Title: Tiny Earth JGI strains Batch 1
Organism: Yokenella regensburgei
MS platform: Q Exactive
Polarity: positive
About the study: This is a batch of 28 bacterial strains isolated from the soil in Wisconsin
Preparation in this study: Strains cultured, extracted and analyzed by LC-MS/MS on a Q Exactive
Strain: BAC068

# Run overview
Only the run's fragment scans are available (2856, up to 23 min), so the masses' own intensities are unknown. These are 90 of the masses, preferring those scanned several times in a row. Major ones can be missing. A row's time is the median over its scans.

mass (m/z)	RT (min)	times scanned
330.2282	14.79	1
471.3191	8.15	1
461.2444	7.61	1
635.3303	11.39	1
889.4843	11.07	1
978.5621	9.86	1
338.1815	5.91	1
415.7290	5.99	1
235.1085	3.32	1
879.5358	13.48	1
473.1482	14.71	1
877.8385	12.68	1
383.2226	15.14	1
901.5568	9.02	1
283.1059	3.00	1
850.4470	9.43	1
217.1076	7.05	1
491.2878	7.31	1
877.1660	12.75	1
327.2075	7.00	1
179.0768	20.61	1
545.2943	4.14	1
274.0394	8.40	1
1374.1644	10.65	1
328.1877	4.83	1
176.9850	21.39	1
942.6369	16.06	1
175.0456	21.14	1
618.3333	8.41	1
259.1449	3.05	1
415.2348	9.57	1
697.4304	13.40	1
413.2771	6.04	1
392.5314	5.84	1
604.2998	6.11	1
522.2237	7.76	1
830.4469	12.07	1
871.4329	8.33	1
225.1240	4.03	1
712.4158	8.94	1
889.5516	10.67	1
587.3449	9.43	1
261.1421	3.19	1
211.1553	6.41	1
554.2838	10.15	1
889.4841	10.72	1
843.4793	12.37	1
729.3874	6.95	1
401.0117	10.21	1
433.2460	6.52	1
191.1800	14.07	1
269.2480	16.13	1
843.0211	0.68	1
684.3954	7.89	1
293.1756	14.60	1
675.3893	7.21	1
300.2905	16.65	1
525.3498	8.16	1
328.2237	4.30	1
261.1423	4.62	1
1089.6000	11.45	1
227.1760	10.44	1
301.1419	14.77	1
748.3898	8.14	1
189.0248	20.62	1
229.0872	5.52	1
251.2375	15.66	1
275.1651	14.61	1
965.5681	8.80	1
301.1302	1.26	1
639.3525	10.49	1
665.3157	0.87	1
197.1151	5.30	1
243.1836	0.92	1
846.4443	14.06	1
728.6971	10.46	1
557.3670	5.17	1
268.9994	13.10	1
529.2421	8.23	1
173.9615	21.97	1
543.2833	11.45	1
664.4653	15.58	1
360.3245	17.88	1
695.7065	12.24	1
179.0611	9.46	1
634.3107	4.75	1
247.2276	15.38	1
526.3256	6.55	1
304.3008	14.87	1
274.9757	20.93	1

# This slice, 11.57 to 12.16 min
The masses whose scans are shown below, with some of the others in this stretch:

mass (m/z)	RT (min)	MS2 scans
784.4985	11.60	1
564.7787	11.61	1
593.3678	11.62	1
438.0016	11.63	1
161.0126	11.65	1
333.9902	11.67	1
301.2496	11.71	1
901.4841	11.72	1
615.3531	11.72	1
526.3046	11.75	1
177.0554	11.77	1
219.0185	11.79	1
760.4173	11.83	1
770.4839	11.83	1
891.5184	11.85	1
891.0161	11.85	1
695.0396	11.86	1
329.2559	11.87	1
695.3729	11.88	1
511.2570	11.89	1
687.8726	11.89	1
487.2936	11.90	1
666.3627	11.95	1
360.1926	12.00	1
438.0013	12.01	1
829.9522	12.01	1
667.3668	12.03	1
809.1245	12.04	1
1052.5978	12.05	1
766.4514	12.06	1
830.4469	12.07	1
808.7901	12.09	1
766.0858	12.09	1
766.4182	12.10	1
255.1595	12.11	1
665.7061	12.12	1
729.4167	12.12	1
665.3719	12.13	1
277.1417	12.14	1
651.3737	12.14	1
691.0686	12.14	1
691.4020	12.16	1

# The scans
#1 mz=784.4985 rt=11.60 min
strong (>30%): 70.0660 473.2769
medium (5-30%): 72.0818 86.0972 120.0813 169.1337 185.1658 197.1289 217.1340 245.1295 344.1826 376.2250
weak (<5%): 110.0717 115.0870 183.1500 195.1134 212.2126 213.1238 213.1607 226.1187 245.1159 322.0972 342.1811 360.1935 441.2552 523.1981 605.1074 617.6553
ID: By mass alone: 169.1337 C9H17N2O+, 120.0813 C8H10N+, 86.0972 C5H12N+. Commonly read as 120.0813 (phenylalanine immonium), 86.0972 (leucine or isoleucine immonium), though other structures fit.

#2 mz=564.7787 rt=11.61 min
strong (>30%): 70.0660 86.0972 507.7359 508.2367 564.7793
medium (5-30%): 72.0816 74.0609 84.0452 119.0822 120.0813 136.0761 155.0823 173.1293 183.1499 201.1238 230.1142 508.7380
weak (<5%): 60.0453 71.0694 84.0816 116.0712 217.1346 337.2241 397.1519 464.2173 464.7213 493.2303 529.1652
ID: By mass alone: 173.1293 C8H17N2O2+, 155.0823 C7H11N2O2+, 136.0761 C8H10NO+, 120.0813 C8H10N+, 119.0822 C4H11N2O2+, 86.0972 C5H12N+, 84.0452 C4H6NO+. Commonly read as 86.0972 (leucine or isoleucine immonium), though other structures fit.

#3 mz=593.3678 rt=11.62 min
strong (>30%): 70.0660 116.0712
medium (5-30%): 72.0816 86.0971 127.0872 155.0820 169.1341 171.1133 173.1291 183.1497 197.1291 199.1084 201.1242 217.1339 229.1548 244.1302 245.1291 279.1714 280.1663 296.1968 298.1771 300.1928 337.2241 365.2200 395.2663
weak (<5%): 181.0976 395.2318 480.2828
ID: Best ion formula, uncertain: C29H49N6O7+. Confidence 0.59.
Fragment ions:
- 395.2663: C20H35N4O4+
- 365.2200: C18H29N4O4+
- 300.1928: C14H26N3O4+
- 298.1771: C14H24N3O4+
- 296.1968: C13H24N6O2+•
- 280.1663: C14H22N3O3+
- 279.1714: C15H23N2O3+
- 245.1291: C14H17N2O2+
- 244.1302: C10H18N3O4+
- 229.1548: C11H21N2O3+
- 217.1339: C13H17N2O+
- 201.1242: C9H17N2O3+
- 199.1084: C9H15N2O3+
- 197.1291: C10H17N2O2+
- 183.1497: C10H19N2O+
- 173.1291: C8H17N2O2+
- 171.1133: C8H15N2O2+
- 169.1341: C9H17N2O+
- 155.0820: C7H11N2O2+
- 127.0872: C6H11N2O+
- 116.0712: C5H10NO2+
- 86.0971: C5H12N+
- 72.0816: C4H10N+
- 70.0660: C4H8N+

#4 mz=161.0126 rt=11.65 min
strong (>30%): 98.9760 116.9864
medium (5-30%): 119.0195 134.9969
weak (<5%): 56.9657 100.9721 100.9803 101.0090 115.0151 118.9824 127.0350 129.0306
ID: Likely magnesium adduct ion: MgC4H9O3S+. Confidence 0.77.

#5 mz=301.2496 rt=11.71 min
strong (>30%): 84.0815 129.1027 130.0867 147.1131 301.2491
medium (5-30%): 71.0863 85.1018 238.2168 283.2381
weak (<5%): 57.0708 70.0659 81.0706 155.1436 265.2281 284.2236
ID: [M+H]+ of C16H32N2O3; best candidate, uncertain: Lys-C10:0, CCCCCCCCCC(=O)NC(CCCCN)C(=O)O. Confidence 0.65. Likely class: Carboxylic acids and derivatives.
Fragment ions:
- 301.2491: C16H33N2O3+ (precursor)
- 283.2381: C16H31N2O2+
- 265.2281: C16H29N2O+
- 238.2168: C15H28NO+
- 147.1131: C6H15N2O2+
- 130.0867: C6H12NO2+
- 129.1027: C6H13N2O+
- 85.1018: C6H13+
- 84.0815: C5H10N+
- 71.0863: C5H11+
Possible structures for C16H32N2O3 [M+H]+ (probability):
- Lys-C10:0, CCCCCCCCCC(=O)NC(CCCCN)C(=O)O (0.65)
- none of these (0.35)

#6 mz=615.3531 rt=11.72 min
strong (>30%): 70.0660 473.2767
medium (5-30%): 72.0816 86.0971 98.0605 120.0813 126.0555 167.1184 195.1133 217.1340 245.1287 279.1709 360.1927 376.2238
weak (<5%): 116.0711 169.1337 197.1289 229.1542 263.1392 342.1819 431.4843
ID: By mass alone: 167.1184 C9H15N2O+, 126.0555 C6H8NO2+, 120.0813 C8H10N+, 98.0605 C5H8NO+, 86.0971 C5H12N+. Commonly read as 120.0813 (phenylalanine immonium), 86.0971 (leucine or isoleucine immonium), though other structures fit.

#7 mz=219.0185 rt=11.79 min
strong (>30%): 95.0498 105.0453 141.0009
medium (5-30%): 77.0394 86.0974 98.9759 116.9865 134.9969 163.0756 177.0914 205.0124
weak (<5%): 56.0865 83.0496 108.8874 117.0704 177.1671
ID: By mass alone: 105.0453 C6H5N2+.

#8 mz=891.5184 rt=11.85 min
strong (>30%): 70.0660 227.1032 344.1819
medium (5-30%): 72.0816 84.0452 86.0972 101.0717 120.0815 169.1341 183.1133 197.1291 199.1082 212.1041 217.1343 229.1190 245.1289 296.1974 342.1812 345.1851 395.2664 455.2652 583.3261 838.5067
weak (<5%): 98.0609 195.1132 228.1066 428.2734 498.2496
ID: By mass alone: 169.1341 C9H17N2O+, 120.0815 C8H10N+, 101.0717 C4H9N2O+, 86.0972 C5H12N+, 84.0452 C4H6NO+. Commonly read as 120.0815 (phenylalanine immonium), 86.0972 (leucine or isoleucine immonium), though other structures fit.

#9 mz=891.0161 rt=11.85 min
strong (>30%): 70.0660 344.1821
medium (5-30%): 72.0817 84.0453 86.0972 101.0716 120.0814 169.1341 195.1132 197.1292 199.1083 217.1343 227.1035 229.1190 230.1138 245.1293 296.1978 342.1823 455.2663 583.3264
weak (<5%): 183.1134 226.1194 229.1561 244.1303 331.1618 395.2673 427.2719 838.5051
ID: By mass alone: 169.1341 C9H17N2O+, 120.0814 C8H10N+, 101.0716 C4H9N2O+, 86.0972 C5H12N+. Commonly read as 120.0814 (phenylalanine immonium), 86.0972 (leucine or isoleucine immonium), though other structures fit.

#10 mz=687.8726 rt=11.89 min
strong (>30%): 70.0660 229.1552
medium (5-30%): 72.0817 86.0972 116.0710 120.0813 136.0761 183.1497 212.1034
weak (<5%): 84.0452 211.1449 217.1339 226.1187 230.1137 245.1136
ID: By mass alone: 136.0761 C8H10NO+, 120.0813 C8H10N+, 116.0710 C5H10NO2+, 86.0972 C5H12N+. Commonly read as 86.0972 (leucine or isoleucine immonium), though other structures fit.

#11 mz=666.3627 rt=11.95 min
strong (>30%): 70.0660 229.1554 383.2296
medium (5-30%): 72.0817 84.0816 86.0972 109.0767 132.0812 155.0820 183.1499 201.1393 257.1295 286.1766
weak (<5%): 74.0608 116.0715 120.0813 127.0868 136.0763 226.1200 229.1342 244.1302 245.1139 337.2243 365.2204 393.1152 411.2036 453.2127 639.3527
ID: Ion C34H48N7O7+, likely [M+H]+ of C34H47N7O7; structure open. Confidence 0.74.
Fragment ions:
- 639.3527: C33H47N6O7+
- 383.2296: C18H31N4O5+
- 365.2204: C18H29N4O4+
- 286.1766: C13H24N3O4+
- 257.1295: C15H17N2O2+
- 229.1554: C11H21N2O3+
- 229.1342: C14H17N2O+
- 201.1393: C13H17N2+
- 183.1499: C10H19N2O+
- 155.0820: C7H11N2O2+
- 132.0812: C9H10N+
- 120.0813: C8H10N+
- 109.0767: C6H9N2+
- 86.0972: C5H12N+
- 84.0816: C5H10N+
- 72.0817: C4H10N+
- 70.0660: C4H8N+

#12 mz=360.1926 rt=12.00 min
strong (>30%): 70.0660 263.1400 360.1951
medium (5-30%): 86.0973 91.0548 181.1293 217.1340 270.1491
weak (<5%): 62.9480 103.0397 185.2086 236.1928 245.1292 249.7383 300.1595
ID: [M+H]+ of C19H25N3O4; a weak lead is Pro-Pro-Phe, O=C(O)C(Cc1ccccc1)NC(=O)C1CCCN1C(=O)C1CCCN1 or something close to it. Confidence 0.52. Likely class: Polypeptides.
Fragment ions:
- 360.1951: C19H26N3O4+ (precursor)
- 270.1491: C17H20NO2+
- 263.1400: C14H19N2O3+
- 245.1292: C14H17N2O2+
- 217.1340: C13H17N2O+
- 91.0548: C7H7+
- 86.0973: C5H12N+
- 70.0660: C4H8N+
Possible structures for C19H25N3O4 [M+H]+ (probability):
- Pro-Pro-Phe, O=C(O)C(Cc1ccccc1)NC(=O)C1CCCN1C(=O)C1CCCN1 (0.41)
- none of these (0.59)

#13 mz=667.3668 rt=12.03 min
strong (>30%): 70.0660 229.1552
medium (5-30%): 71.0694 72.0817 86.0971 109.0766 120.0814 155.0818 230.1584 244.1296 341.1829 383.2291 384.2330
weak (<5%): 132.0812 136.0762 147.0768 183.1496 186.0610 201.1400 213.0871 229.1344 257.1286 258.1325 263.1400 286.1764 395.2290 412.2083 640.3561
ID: Best ion formula, uncertain: C34H48N7O7+. What was isolated is the M+1 isotope of that ion. Confidence 0.81.

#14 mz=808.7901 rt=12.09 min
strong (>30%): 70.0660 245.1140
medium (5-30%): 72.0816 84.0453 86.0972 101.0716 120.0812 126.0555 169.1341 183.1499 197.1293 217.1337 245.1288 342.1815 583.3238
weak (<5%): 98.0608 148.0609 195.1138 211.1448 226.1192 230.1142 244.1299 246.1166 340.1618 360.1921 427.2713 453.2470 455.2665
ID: By mass alone: 169.1341 C9H17N2O+, 126.0555 C6H8NO2+, 120.0812 C8H10N+, 101.0716 C4H9N2O+, 86.0972 C5H12N+. Commonly read as 86.0972 (leucine or isoleucine immonium), though other structures fit.

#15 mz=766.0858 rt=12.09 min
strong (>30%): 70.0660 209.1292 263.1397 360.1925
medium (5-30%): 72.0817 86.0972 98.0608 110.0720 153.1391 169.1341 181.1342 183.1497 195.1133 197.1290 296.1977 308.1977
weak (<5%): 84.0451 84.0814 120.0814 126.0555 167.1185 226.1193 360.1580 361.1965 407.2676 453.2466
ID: By mass alone: 169.1341 C9H17N2O+, 153.1391 C9H17N2+, 110.0720 C5H8N3+, 98.0608 C5H8NO+, 86.0972 C5H12N+.

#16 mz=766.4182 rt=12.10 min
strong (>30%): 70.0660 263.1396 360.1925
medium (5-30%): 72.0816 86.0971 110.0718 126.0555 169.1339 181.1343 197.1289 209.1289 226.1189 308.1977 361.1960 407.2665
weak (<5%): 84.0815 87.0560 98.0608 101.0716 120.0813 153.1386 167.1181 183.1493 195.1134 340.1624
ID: By mass alone: 169.1339 C9H17N2O+, 126.0555 C6H8NO2+, 110.0718 C5H8N3+, 86.0971 C5H12N+. Commonly read as 86.0971 (leucine or isoleucine immonium), though other structures fit.

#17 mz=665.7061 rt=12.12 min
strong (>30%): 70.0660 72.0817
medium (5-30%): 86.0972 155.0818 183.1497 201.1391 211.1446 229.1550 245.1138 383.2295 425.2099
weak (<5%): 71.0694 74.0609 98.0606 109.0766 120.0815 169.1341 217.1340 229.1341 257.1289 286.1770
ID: By mass alone: 155.0818 C7H11N2O2+, 86.0972 C5H12N+.

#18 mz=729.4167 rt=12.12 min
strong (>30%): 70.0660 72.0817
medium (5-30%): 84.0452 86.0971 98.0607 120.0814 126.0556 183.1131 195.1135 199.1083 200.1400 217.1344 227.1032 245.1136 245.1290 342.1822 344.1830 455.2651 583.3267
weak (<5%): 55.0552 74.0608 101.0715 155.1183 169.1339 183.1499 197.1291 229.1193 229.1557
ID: By mass alone: 126.0556 C6H8NO2+, 120.0814 C8H10N+, 98.0607 C5H8NO+, 86.0971 C5H12N+, 84.0452 C4H6NO+. Commonly read as 120.0814 (phenylalanine immonium), 86.0971 (leucine or isoleucine immonium), though other structures fit.

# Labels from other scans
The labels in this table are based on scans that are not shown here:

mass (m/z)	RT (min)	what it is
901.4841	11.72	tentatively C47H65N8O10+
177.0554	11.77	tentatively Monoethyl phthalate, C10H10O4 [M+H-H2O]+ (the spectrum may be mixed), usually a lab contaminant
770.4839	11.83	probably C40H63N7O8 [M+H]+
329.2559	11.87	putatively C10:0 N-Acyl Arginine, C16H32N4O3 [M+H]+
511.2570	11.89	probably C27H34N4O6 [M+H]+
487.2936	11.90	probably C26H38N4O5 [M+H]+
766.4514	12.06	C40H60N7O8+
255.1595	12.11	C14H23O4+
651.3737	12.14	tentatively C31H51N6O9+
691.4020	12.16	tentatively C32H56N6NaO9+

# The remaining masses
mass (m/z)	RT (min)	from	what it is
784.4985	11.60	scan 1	no label
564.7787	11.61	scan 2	no label
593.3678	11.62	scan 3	tentatively C29H49N6O7+
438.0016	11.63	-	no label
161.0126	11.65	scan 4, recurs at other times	probably a magnesium adduct ion (perhaps background, or a peak's tail)
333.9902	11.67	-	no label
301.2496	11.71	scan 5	tentatively Lys-C10:0, C16H32N2O3 [M+H]+
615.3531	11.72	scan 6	no label
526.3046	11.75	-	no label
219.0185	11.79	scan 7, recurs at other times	no label (perhaps background, or a peak's tail)
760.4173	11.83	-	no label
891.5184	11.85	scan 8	no label
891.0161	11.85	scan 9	no label
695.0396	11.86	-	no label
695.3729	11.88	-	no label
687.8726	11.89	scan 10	no label
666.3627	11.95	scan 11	probably C34H47N7O7 [M+H]+
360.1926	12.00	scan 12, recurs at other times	tentatively Pro-Pro-Phe or an isomer, C19H25N3O4 [M+H]+ (perhaps background, or a peak's tail)
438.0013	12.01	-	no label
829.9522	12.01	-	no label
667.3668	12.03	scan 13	perhaps an isotope peak of C34H48N7O7+
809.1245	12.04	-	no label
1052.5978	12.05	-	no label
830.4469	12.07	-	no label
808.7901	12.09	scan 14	no label
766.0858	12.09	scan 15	no label
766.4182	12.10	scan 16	no label
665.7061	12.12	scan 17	no label
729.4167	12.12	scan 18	no label
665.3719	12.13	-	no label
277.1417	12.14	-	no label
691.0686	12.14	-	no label